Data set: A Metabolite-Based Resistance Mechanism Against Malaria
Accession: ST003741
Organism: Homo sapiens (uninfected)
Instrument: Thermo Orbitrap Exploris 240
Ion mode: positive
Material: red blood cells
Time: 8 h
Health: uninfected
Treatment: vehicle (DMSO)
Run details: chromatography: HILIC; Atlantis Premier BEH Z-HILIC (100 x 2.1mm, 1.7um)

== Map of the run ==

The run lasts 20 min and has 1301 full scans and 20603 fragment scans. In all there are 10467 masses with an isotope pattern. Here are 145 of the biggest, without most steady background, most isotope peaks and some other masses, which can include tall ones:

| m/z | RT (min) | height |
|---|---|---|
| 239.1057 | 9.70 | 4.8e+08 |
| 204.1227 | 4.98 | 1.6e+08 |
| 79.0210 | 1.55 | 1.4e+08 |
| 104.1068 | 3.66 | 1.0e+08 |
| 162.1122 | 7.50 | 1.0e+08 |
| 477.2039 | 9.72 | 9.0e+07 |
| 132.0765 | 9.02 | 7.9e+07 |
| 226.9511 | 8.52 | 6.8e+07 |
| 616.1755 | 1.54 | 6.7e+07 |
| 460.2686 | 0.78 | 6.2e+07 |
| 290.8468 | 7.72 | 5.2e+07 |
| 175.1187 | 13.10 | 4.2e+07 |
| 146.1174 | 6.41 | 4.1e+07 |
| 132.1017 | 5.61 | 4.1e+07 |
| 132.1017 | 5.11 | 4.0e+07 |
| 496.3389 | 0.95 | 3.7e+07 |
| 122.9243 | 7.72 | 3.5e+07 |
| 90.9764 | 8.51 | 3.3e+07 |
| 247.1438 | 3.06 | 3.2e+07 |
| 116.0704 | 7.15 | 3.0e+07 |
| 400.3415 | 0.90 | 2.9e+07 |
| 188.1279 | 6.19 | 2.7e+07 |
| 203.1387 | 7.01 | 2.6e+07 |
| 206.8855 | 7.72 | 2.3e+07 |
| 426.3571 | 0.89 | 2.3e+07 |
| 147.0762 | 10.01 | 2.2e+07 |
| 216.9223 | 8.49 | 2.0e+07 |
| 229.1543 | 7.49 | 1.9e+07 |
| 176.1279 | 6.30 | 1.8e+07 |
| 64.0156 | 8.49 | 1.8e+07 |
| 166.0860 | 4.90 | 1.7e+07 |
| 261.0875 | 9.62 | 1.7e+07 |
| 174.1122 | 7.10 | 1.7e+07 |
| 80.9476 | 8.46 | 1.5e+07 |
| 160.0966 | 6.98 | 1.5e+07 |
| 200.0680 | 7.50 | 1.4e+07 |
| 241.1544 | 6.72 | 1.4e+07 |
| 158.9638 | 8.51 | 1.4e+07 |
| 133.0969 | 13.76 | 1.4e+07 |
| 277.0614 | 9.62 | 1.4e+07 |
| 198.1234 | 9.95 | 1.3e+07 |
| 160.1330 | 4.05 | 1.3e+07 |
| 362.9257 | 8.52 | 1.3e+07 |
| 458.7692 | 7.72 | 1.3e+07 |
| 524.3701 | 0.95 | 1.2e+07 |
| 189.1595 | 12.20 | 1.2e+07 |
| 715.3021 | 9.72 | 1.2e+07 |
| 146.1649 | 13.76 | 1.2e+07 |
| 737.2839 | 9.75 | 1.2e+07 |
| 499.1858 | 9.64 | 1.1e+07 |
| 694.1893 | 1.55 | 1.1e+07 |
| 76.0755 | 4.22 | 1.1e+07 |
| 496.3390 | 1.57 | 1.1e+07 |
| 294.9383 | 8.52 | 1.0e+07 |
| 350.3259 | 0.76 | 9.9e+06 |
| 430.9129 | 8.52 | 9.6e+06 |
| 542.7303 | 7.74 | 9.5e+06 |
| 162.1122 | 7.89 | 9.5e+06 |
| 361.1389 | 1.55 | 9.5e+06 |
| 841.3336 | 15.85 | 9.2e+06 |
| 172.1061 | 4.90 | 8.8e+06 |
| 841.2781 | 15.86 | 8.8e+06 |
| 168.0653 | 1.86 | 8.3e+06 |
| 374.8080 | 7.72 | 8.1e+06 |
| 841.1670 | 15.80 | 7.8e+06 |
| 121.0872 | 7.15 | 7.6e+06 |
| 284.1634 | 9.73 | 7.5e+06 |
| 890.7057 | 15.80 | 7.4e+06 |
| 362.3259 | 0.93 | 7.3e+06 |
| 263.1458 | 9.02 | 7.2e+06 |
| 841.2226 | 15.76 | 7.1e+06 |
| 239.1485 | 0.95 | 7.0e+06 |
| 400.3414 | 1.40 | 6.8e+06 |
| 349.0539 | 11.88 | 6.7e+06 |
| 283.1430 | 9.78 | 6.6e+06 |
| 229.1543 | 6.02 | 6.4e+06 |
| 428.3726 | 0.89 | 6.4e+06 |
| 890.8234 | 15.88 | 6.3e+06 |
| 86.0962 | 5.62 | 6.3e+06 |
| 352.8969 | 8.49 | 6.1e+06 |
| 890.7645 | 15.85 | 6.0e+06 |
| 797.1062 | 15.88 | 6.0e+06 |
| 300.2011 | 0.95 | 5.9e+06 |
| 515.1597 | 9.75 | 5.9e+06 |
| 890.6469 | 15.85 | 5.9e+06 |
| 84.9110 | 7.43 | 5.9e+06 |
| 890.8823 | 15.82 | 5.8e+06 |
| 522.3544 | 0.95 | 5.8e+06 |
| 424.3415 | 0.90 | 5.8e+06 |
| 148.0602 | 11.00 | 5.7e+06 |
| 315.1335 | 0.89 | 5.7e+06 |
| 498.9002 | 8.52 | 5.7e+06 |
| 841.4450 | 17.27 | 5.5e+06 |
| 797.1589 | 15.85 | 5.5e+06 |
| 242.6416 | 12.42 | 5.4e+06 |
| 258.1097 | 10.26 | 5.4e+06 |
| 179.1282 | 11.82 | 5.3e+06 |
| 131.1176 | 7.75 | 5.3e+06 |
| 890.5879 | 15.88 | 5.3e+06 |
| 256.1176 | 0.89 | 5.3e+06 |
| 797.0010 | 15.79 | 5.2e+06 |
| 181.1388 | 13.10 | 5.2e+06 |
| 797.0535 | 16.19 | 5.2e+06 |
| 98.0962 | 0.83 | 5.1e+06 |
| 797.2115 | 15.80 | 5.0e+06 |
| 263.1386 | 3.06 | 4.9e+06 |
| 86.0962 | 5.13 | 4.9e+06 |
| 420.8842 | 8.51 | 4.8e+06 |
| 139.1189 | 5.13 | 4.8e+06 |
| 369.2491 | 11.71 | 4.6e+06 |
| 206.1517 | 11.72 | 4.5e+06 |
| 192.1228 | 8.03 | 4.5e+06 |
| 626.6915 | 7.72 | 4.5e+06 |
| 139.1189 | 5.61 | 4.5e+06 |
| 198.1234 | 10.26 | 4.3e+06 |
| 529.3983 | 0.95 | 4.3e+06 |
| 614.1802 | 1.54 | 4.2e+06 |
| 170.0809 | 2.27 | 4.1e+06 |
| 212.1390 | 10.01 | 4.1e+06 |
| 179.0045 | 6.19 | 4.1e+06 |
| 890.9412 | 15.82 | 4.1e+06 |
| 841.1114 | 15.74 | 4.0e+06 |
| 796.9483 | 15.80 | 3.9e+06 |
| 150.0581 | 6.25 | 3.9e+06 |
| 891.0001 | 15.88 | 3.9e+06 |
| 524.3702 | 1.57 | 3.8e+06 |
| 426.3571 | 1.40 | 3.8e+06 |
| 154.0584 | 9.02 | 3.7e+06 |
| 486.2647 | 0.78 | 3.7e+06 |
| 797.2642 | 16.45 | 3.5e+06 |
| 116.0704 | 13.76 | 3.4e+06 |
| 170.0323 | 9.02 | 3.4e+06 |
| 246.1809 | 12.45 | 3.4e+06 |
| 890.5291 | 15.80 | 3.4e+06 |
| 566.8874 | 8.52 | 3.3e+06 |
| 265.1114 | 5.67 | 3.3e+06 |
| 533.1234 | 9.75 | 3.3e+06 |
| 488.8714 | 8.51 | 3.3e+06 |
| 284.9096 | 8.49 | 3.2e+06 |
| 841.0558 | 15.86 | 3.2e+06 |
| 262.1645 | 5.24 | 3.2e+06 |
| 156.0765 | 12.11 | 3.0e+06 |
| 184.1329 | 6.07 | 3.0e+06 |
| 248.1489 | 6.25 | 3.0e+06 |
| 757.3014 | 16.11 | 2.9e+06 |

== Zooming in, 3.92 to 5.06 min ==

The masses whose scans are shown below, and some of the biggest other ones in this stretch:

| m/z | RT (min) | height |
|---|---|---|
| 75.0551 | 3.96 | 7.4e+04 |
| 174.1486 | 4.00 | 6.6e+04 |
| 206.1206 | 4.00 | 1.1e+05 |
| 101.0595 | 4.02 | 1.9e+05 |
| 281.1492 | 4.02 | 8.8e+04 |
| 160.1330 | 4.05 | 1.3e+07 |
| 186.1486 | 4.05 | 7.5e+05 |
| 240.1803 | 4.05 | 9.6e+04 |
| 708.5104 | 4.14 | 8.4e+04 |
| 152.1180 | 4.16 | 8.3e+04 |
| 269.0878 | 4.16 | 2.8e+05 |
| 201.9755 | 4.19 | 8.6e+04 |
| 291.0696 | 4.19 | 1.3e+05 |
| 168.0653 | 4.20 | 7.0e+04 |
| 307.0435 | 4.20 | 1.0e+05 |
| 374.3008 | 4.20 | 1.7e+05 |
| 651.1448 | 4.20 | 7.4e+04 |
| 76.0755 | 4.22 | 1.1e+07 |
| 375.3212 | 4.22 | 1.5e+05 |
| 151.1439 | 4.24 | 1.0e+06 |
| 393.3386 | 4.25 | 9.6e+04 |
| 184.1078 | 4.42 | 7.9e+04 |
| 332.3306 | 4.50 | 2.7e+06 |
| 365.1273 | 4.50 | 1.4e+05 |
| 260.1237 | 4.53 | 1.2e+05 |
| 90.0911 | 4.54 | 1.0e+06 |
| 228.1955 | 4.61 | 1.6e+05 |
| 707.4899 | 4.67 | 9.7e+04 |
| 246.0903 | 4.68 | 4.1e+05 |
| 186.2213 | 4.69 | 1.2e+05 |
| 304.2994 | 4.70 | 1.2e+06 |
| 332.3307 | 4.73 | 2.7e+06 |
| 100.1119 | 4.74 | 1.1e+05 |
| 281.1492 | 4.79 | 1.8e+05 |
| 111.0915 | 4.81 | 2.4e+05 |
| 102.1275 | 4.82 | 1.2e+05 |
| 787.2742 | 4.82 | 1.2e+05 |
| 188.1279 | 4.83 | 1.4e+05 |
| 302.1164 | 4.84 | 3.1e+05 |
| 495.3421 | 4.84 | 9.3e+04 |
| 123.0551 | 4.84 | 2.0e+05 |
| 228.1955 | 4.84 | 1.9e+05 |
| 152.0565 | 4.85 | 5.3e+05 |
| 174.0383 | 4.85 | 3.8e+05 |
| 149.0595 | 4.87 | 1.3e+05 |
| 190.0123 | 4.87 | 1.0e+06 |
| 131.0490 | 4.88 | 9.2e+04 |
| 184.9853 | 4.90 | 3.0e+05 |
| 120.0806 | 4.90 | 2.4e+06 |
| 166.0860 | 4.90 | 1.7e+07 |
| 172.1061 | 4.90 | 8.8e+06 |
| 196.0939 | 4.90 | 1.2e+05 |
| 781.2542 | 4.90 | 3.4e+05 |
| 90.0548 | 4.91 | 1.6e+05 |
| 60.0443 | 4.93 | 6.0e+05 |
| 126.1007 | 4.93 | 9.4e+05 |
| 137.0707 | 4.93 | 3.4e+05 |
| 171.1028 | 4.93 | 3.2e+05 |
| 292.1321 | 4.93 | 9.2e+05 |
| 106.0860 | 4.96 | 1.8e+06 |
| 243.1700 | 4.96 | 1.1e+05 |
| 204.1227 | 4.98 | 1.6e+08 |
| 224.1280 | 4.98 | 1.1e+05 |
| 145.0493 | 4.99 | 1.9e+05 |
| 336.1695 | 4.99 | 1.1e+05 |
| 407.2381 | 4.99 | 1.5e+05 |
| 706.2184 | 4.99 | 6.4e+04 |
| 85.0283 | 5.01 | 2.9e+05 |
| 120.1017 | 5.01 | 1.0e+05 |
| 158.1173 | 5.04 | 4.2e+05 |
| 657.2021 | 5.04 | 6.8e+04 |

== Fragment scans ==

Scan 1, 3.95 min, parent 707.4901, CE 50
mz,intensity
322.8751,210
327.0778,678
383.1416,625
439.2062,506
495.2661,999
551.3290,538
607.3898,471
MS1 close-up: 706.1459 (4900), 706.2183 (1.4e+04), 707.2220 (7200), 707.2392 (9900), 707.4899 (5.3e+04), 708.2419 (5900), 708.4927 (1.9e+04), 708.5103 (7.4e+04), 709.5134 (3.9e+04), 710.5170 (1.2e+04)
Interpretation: Level 4: C43H60FN8+.

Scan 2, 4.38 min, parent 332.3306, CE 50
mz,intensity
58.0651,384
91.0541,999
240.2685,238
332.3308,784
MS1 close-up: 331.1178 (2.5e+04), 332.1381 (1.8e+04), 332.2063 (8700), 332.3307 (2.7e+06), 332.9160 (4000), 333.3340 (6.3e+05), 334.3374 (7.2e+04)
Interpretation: [M]+ of C23H42N: Benzyl-dimethyl-tetradecylammonium, CCCCCCCCCCCCCC[N+](C)(C)Cc1ccccc1, or an isomer much like it. Estimated probability 0.97.

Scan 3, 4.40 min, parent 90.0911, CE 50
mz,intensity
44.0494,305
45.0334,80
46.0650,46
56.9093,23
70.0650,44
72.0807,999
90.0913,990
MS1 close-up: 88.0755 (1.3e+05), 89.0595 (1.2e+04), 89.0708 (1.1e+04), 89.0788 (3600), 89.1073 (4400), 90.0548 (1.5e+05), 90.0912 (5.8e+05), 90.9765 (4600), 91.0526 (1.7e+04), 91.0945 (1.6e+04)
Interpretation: Ion C4H12NO+, likely [M+H]+ of C4H11NO; structure open. Estimated probability 0.95.
Structure candidates for C4H11NO [M+H]+, most likely first:
- Dimethylethanolamine, CN(C)CCO: 0.40
- 4-Amino-1-butanol, NCCCCO: 0.09
- 3-aminobutan-2-ol, CC(N)C(C)O: 0.04
- other: 0.47

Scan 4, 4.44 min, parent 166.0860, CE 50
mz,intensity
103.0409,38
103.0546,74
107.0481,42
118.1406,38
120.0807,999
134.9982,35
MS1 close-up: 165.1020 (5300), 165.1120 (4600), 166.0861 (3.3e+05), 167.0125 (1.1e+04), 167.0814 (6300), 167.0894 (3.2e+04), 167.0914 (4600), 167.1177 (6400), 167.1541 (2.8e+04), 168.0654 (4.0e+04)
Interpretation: C9H11NO2, seen as [M+H]+; assigned to Phenylalanine, NC(Cc1ccccc1)C(=O)O. Estimated probability 0.93.
Structure candidates for C9H11NO2 [M+H]+, most likely first:
- Phenylalanine, NC(Cc1ccccc1)C(=O)O: 0.93
- other: 0.07

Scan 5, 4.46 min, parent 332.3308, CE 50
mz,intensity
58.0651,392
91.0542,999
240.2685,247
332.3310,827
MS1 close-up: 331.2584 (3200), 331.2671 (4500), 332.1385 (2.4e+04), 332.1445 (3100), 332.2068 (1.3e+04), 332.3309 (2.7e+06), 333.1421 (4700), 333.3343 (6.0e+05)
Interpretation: Assigned product ions: 240.2685 C16H34N+, 91.0542 C7H7+, 58.0651 C3H8N+. [M]+ of C23H42N: Benzyl-dimethyl-tetradecylammonium, CCCCCCCCCCCCCC[N+](C)(C)Cc1ccccc1, or an isomer much like it. Estimated probability 0.97.

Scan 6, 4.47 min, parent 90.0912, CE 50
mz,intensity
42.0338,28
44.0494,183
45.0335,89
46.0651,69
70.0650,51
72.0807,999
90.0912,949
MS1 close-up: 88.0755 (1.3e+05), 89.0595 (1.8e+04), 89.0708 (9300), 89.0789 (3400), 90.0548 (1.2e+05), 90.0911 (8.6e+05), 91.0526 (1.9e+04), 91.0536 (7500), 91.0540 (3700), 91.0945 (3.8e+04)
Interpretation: Assigned ions: 72.0807 C4H10N+, 46.0651 C2H8N+, 45.0335 C2H5O+, 44.0494 C2H6N+. Ion C4H12NO+, likely [M+H]+ of C4H11NO; structure open. Estimated probability 0.95.
Structure candidates for C4H11NO [M+H]+, most likely first:
- Dimethylethanolamine, CN(C)CCO: 0.40
- 4-Amino-1-butanol, NCCCCO: 0.09
- 3-aminobutan-2-ol, CC(N)C(C)O: 0.04
- other: 0.47

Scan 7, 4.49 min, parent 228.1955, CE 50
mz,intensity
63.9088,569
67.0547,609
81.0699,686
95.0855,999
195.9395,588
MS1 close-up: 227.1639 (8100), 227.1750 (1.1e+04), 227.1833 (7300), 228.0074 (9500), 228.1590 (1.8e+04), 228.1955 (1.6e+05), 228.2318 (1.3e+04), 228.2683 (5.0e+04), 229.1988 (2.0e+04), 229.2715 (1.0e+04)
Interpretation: Ion formula C13H26NO2+; adduct and structure open. Estimated probability 1.00.

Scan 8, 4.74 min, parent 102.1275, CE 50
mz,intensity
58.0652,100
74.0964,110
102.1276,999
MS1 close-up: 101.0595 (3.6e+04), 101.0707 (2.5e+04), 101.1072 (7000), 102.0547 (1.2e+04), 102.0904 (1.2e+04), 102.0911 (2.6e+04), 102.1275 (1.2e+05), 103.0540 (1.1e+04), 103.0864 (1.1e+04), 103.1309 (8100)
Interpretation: Fragments: 74.0964 C4H12N+, 58.0652 C3H8N+. Ion C6H16N+, likely [M+H]+ of C6H15N; structure open. Estimated probability 0.91. Class: Organonitrogen compounds.
Structure candidates for C6H15N [M+H]+, most likely first:
- Triethylamine, CCN(CC)CC: 0.45
- other: 0.55

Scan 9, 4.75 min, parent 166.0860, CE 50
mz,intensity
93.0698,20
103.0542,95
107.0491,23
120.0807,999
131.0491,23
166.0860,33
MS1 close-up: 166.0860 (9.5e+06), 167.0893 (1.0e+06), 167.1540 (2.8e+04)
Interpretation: Neutral formula C9H11NO2 ([M+H]+); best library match Phenylalanine, SMILES NC(Cc1ccccc1)C(=O)O.

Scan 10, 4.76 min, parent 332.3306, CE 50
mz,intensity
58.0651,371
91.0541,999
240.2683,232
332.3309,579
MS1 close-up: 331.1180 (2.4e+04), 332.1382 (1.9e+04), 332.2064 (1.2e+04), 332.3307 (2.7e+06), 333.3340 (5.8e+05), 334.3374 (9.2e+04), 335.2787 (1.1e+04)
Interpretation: [M]+ of C23H42N: Benzyl-dimethyl-tetradecylammonium, CCCCCCCCCCCCCC[N+](C)(C)Cc1ccccc1, or an isomer much like it. Estimated probability 0.97.

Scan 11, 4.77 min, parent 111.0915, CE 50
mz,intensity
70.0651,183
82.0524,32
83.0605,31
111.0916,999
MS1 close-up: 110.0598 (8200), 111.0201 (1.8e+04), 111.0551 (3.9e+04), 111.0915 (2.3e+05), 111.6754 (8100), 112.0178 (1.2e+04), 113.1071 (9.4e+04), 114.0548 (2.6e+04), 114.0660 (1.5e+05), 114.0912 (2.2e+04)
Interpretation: Fragment formulas: 83.0605 C4H7N2+, 70.0651 C4H8N+. Ion formula C6H11N2+; adduct and structure open. Estimated probability 1.00.

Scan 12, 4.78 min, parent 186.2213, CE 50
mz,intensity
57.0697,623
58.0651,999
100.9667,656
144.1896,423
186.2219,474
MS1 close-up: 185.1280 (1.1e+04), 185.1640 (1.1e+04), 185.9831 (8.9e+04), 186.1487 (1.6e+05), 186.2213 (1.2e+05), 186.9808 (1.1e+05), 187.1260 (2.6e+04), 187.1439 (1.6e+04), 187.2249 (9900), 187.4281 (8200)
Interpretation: Assigned ions: 58.0651 C3H8N+, 57.0697 C4H9+. Ion formula C12H28N+; adduct and structure open. Estimated probability 1.00.

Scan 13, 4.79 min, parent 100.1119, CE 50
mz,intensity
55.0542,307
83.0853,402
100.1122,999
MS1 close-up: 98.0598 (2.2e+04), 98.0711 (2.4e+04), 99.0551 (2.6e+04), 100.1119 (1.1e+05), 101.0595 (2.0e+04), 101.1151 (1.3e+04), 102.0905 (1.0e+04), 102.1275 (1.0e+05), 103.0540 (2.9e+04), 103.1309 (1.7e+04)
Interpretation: Assigned ions: 83.0853 C6H11+, 55.0542 C4H7+. Ion formula C6H14N+; adduct and structure open. Estimated probability 1.00.

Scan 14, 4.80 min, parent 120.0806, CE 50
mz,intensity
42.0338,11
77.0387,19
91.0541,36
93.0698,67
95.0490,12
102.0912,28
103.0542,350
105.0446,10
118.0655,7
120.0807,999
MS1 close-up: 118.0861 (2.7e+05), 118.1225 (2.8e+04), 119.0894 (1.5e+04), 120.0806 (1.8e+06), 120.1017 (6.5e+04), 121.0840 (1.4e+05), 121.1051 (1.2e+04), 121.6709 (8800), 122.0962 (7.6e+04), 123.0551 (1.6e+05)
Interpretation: This mass peaks at the same time as that of scan 4, whose fragments include this mass, so it may be a piece broken off in the ion source. Without that clue: Ion formula C8H10N+; adduct and structure open. May be an in-source fragment. Estimated probability 1.00.

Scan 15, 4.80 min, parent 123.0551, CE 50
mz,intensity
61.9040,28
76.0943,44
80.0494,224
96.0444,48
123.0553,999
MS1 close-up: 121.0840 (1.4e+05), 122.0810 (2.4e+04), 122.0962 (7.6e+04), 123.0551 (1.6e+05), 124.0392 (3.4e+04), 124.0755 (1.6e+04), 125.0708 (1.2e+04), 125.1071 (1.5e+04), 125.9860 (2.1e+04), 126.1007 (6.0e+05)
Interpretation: Assigned product ions: 96.0444 C5H6NO+, 80.0494 C5H6N+. Ion C6H7N2O+, likely [M+H]+ of C6H6N2O; structure open. Estimated probability 0.96.

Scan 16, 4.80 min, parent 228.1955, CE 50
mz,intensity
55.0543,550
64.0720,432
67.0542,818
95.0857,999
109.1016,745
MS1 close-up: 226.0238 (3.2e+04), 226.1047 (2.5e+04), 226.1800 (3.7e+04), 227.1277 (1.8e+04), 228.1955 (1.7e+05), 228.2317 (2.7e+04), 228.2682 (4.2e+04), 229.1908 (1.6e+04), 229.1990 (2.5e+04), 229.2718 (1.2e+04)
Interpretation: Ion formula C13H26NO2+; adduct and structure open. Estimated probability 0.99.

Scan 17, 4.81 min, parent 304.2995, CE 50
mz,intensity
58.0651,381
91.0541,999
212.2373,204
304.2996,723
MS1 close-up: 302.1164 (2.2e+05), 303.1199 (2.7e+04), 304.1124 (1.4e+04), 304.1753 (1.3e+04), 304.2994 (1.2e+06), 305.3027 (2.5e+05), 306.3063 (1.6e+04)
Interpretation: Fragment formulas: 212.2373 C14H30N+, 91.0541 C7H7+, 58.0651 C3H8N+. [M]+ of Benzododecinium (C21H38N); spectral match. CCCCCCCCCCCC[N+](C)(C)Cc1ccccc1 Chain isomers are possible.

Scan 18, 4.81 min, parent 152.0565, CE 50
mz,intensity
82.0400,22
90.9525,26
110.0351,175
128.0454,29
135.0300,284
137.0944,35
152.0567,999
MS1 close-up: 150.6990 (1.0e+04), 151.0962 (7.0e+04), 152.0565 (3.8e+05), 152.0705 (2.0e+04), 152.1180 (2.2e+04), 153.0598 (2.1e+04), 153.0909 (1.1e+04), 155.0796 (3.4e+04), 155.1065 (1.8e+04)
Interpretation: Ion formula C5H6N5O+; adduct and structure open. Estimated probability 1.00. Class: Imidazopyrimidines.

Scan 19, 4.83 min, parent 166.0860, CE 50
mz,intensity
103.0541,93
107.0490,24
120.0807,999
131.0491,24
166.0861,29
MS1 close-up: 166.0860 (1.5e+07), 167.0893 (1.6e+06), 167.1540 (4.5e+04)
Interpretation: Level 2: Phenylalanine | C9H11NO2 | [M+H]+ | NC(Cc1ccccc1)C(=O)O

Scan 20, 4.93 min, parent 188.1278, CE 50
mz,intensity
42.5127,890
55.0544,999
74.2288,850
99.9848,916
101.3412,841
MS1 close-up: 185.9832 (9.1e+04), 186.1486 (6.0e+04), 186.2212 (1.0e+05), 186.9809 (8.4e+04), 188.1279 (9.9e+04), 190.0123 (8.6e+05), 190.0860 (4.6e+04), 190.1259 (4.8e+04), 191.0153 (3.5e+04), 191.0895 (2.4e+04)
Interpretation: Ion formula C9H18NO3+; adduct and structure open. A better scan would help confirm this. Much of the strong signal is not assigned to this ion.

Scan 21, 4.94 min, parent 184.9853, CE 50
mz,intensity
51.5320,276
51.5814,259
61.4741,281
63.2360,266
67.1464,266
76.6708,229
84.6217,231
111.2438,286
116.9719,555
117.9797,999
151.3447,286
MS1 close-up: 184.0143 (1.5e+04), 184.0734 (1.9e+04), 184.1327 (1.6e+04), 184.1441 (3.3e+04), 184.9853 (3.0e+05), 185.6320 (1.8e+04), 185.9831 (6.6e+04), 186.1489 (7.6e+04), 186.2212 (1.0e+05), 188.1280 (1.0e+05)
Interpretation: Reads as inorganic or metal-containing ion. A better scan would help confirm this. Estimated probability 0.78.

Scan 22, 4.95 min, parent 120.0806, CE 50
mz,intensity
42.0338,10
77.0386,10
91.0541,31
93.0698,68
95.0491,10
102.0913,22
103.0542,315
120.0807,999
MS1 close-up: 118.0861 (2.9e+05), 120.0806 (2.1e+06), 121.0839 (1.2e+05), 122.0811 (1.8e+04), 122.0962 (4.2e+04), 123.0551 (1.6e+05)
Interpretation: This mass peaks at the same time as that of scan 4, whose fragments include this mass, so it may be a piece formed before the scan. Going by this scan only: Assigned product ions: 103.0542 C8H7+, 93.0698 C7H9+, 91.0541 C7H7+. Ion formula C8H10N+; adduct and structure open. May be an in-source fragment. Estimated probability 1.00.

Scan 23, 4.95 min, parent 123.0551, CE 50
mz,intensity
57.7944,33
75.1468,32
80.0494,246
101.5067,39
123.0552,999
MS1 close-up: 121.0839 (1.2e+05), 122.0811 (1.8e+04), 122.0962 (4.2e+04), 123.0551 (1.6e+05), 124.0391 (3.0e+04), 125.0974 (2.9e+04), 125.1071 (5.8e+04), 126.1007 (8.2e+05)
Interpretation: Mass differences fit HNCO to 80.0494. Ion C6H7N2O+, likely [M+H]+ of C6H6N2O; structure open. A better scan would help confirm this. Estimated probability 0.83.
Structure candidates for C6H6N2O [M+H]+, most likely first:
- Nicotinamide, NC(=O)c1cccnc1: 0.39
- Isonicotinamide, NC(=O)c1ccncc1: 0.10
- 4H-pyrrolo[1,2-e][1,2,5]oxadiazine, C1=NOc2cccn2C1: 0.04
- other: 0.47

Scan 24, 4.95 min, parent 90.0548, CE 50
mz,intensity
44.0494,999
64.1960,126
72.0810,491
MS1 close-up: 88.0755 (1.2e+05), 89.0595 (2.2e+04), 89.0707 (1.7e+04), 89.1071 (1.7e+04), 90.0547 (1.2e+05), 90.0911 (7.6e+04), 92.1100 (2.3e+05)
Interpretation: Mass differences fit CH2O2 to 44.0494. [M+H]+ of C3H7NO2; best candidate, uncertain: Alanine, CC(N)C(=O)O. Estimated probability 0.50.
Structure candidates for C3H7NO2 [M+H]+, most likely first:
- Alanine, CC(N)C(=O)O: 0.50
- Sarcosine, CNCC(=O)O: 0.13
- other: 0.37

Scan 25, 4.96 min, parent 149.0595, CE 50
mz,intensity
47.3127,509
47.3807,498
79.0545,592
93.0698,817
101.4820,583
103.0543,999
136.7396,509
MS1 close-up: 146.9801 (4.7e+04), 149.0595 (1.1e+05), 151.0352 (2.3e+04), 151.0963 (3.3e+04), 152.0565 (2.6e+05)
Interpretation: Mass differences fit CH2O2 to 103.0543. Ion C9H9O2+, likely [M+H]+ of C9H8O2; structure open. Estimated probability 0.79.

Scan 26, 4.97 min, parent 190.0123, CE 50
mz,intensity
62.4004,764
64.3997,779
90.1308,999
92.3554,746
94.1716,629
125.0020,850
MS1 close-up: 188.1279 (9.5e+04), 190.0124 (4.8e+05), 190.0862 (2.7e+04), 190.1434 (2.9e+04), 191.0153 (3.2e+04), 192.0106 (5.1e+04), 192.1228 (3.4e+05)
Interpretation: Elutes with scan 18, and the two masses fit one molecule, C5H5N5O, as [M+H]+ there and [M+K]+ here. That would make the ion C5H5KN5O+.

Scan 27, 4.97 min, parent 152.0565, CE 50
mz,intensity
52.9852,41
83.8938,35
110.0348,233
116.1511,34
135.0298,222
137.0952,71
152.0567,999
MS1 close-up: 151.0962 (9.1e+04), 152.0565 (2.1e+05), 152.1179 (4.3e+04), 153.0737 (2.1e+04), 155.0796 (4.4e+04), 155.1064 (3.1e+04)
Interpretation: Ion formula C5H6N5O+; adduct and structure open. Estimated probability 1.00.

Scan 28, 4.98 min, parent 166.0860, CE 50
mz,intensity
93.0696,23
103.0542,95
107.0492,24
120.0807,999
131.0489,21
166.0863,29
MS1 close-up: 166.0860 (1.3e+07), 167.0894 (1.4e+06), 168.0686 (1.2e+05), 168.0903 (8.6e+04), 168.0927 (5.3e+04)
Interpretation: Neutral formula C9H11NO2 ([M+H]+); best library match Phenylalanine, SMILES O=C(O)C(N)Cc1ccccc1.

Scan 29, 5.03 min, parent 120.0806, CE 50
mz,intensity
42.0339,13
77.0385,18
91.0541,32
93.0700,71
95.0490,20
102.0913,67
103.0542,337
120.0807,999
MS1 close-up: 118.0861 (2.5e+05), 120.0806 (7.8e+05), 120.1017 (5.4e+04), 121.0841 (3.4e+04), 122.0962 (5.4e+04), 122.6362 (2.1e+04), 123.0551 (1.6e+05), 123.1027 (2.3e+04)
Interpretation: This mass peaks at the same time as that of scan 4, which has this ion among its fragments, so it may be a piece broken off in the ion source. Without that clue: Ion formula C8H10N+; adduct and structure open. May be an in-source fragment. Estimated probability 1.00.

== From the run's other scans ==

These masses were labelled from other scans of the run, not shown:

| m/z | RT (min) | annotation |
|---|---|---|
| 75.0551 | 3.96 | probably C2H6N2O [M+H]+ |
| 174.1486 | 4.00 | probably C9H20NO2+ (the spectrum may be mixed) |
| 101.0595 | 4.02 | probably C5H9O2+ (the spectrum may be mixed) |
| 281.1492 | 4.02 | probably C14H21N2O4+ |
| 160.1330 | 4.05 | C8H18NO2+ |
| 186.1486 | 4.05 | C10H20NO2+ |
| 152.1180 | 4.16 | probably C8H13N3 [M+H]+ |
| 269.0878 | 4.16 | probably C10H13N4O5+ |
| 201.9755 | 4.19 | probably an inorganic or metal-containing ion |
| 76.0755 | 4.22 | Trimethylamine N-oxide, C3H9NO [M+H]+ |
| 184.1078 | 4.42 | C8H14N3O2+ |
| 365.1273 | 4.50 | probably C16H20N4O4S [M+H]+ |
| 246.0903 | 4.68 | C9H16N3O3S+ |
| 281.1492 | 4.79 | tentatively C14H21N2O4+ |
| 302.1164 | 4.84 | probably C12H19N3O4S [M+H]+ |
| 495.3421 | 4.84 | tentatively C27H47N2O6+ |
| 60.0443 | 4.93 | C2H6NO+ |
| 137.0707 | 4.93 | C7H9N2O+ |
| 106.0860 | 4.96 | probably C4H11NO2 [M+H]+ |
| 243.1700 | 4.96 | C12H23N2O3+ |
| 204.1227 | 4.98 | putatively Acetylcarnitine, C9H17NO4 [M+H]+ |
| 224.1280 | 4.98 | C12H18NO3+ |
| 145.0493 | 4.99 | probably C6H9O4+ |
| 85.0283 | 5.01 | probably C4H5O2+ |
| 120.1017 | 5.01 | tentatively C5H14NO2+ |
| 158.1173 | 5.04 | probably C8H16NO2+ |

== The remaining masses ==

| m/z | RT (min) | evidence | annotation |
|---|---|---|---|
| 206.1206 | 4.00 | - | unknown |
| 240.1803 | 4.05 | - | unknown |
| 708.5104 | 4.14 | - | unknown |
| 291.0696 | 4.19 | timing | probably [M+Na]+ of the molecule that gives 269.0878 (C10H12N4O5) |
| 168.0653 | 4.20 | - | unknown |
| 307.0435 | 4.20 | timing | probably [M+K]+ of the molecule that gives 269.0878 (C10H12N4O5) |
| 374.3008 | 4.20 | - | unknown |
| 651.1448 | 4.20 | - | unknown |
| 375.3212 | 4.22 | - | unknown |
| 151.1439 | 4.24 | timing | probably [2M+H]+ of the molecule that gives 76.0755 (Trimethylamine N-oxide) |
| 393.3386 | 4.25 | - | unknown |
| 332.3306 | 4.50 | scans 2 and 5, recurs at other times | Benzyl-dimethyl-tetradecylammonium or an isomer, C23H42N [M]+, usually a lab contaminant (perhaps background, or a peak's tail) |
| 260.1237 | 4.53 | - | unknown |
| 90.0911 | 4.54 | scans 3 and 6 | probably C4H11NO [M+H]+ |
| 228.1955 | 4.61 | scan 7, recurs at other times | C13H26NO2+ (perhaps background, or a peak's tail) |
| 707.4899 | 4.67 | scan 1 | C43H60FN8+ |
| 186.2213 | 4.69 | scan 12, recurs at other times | C12H28N+ (perhaps background, or a peak's tail) |
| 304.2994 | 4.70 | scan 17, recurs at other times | putatively Benzododecinium or an isomer, C21H38N [M]+, usually a lab contaminant (perhaps background, or a peak's tail) |
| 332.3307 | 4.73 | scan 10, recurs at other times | Benzyl-dimethyl-tetradecylammonium or an isomer, C23H42N [M]+, usually a lab contaminant (perhaps background, or a peak's tail) |
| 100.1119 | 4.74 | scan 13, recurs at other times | C6H14N+ (perhaps background, or a peak's tail) |
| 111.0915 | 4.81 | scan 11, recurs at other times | C6H11N2+ (perhaps background, or a peak's tail) |
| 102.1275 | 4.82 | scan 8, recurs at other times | probably C6H15N [M+H]+ (perhaps background, or a peak's tail) |
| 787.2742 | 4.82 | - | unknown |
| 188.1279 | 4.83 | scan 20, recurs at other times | probably C9H18NO3+ (the spectrum may be mixed) (perhaps background, or a peak's tail) |
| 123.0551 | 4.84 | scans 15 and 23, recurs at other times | probably C6H6N2O [M+H]+ (perhaps background, or a peak's tail) |
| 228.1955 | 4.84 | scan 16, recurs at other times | C13H26NO2+ (perhaps background, or a peak's tail) |
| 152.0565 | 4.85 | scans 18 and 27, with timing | probably [M+H]+ of the molecule that gives 190.0123 (C5H5N5O) |
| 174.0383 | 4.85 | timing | probably [M+Na]+ of the molecule that gives 190.0123 (C5H5N5O) |
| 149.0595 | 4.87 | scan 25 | probably C9H8O2 [M+H]+ |
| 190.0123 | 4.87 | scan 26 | probably C5H5KN5O+ (the spectrum may be mixed), which with 152.0565 and 174.0383 fits [M+K]+ of C5H5N5O |
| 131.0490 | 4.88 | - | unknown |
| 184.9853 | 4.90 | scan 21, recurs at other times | probably an inorganic or metal-containing ion (perhaps background, or a peak's tail) |
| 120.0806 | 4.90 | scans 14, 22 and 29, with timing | C8H10N+, probably an in-source fragment of the molecule that gives 166.0860 (Phenylalanine) |
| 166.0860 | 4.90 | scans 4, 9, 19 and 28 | Phenylalanine, C9H11NO2 [M+H]+ |
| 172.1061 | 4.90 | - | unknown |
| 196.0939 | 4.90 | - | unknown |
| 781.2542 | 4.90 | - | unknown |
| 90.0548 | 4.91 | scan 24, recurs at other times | tentatively Alanine, C3H7NO2 [M+H]+ (perhaps background, or a peak's tail) |
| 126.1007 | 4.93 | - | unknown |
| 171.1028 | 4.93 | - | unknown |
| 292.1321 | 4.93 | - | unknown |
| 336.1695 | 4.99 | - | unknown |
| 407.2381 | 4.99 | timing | probably [2M+H]+ of the molecule that gives 204.1227 (putatively Acetylcarnitine) |
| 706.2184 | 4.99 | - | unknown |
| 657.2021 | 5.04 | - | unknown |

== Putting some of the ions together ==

- At 4.16 min, 3 masses probably come from one molecule, C10H12N4O5: 269.0878 [M+H]+, 291.0696 [M+Na]+ and 307.0435 [M+K]+.
- At 4.22 min, 2 masses probably come from one molecule, Trimethylamine N-oxide (C3H9NO): 76.0755 [M+H]+ and 151.1439 [2M+H]+.
- At 4.87 min, 3 masses probably come from one molecule, C5H5N5O: 190.0123 [M+K]+, 152.0565 [M+H]+ and 174.0383 [M+Na]+.
- At 4.90 min, 2 masses probably come from one molecule, Phenylalanine (C9H11NO2): 166.0860 [M+H]+ and 120.0806 fragment.
- At 4.98 min, 2 masses probably come from one molecule, putatively Acetylcarnitine (C9H17NO4): 204.1227 [M+H]+ and 407.2381 [2M+H]+.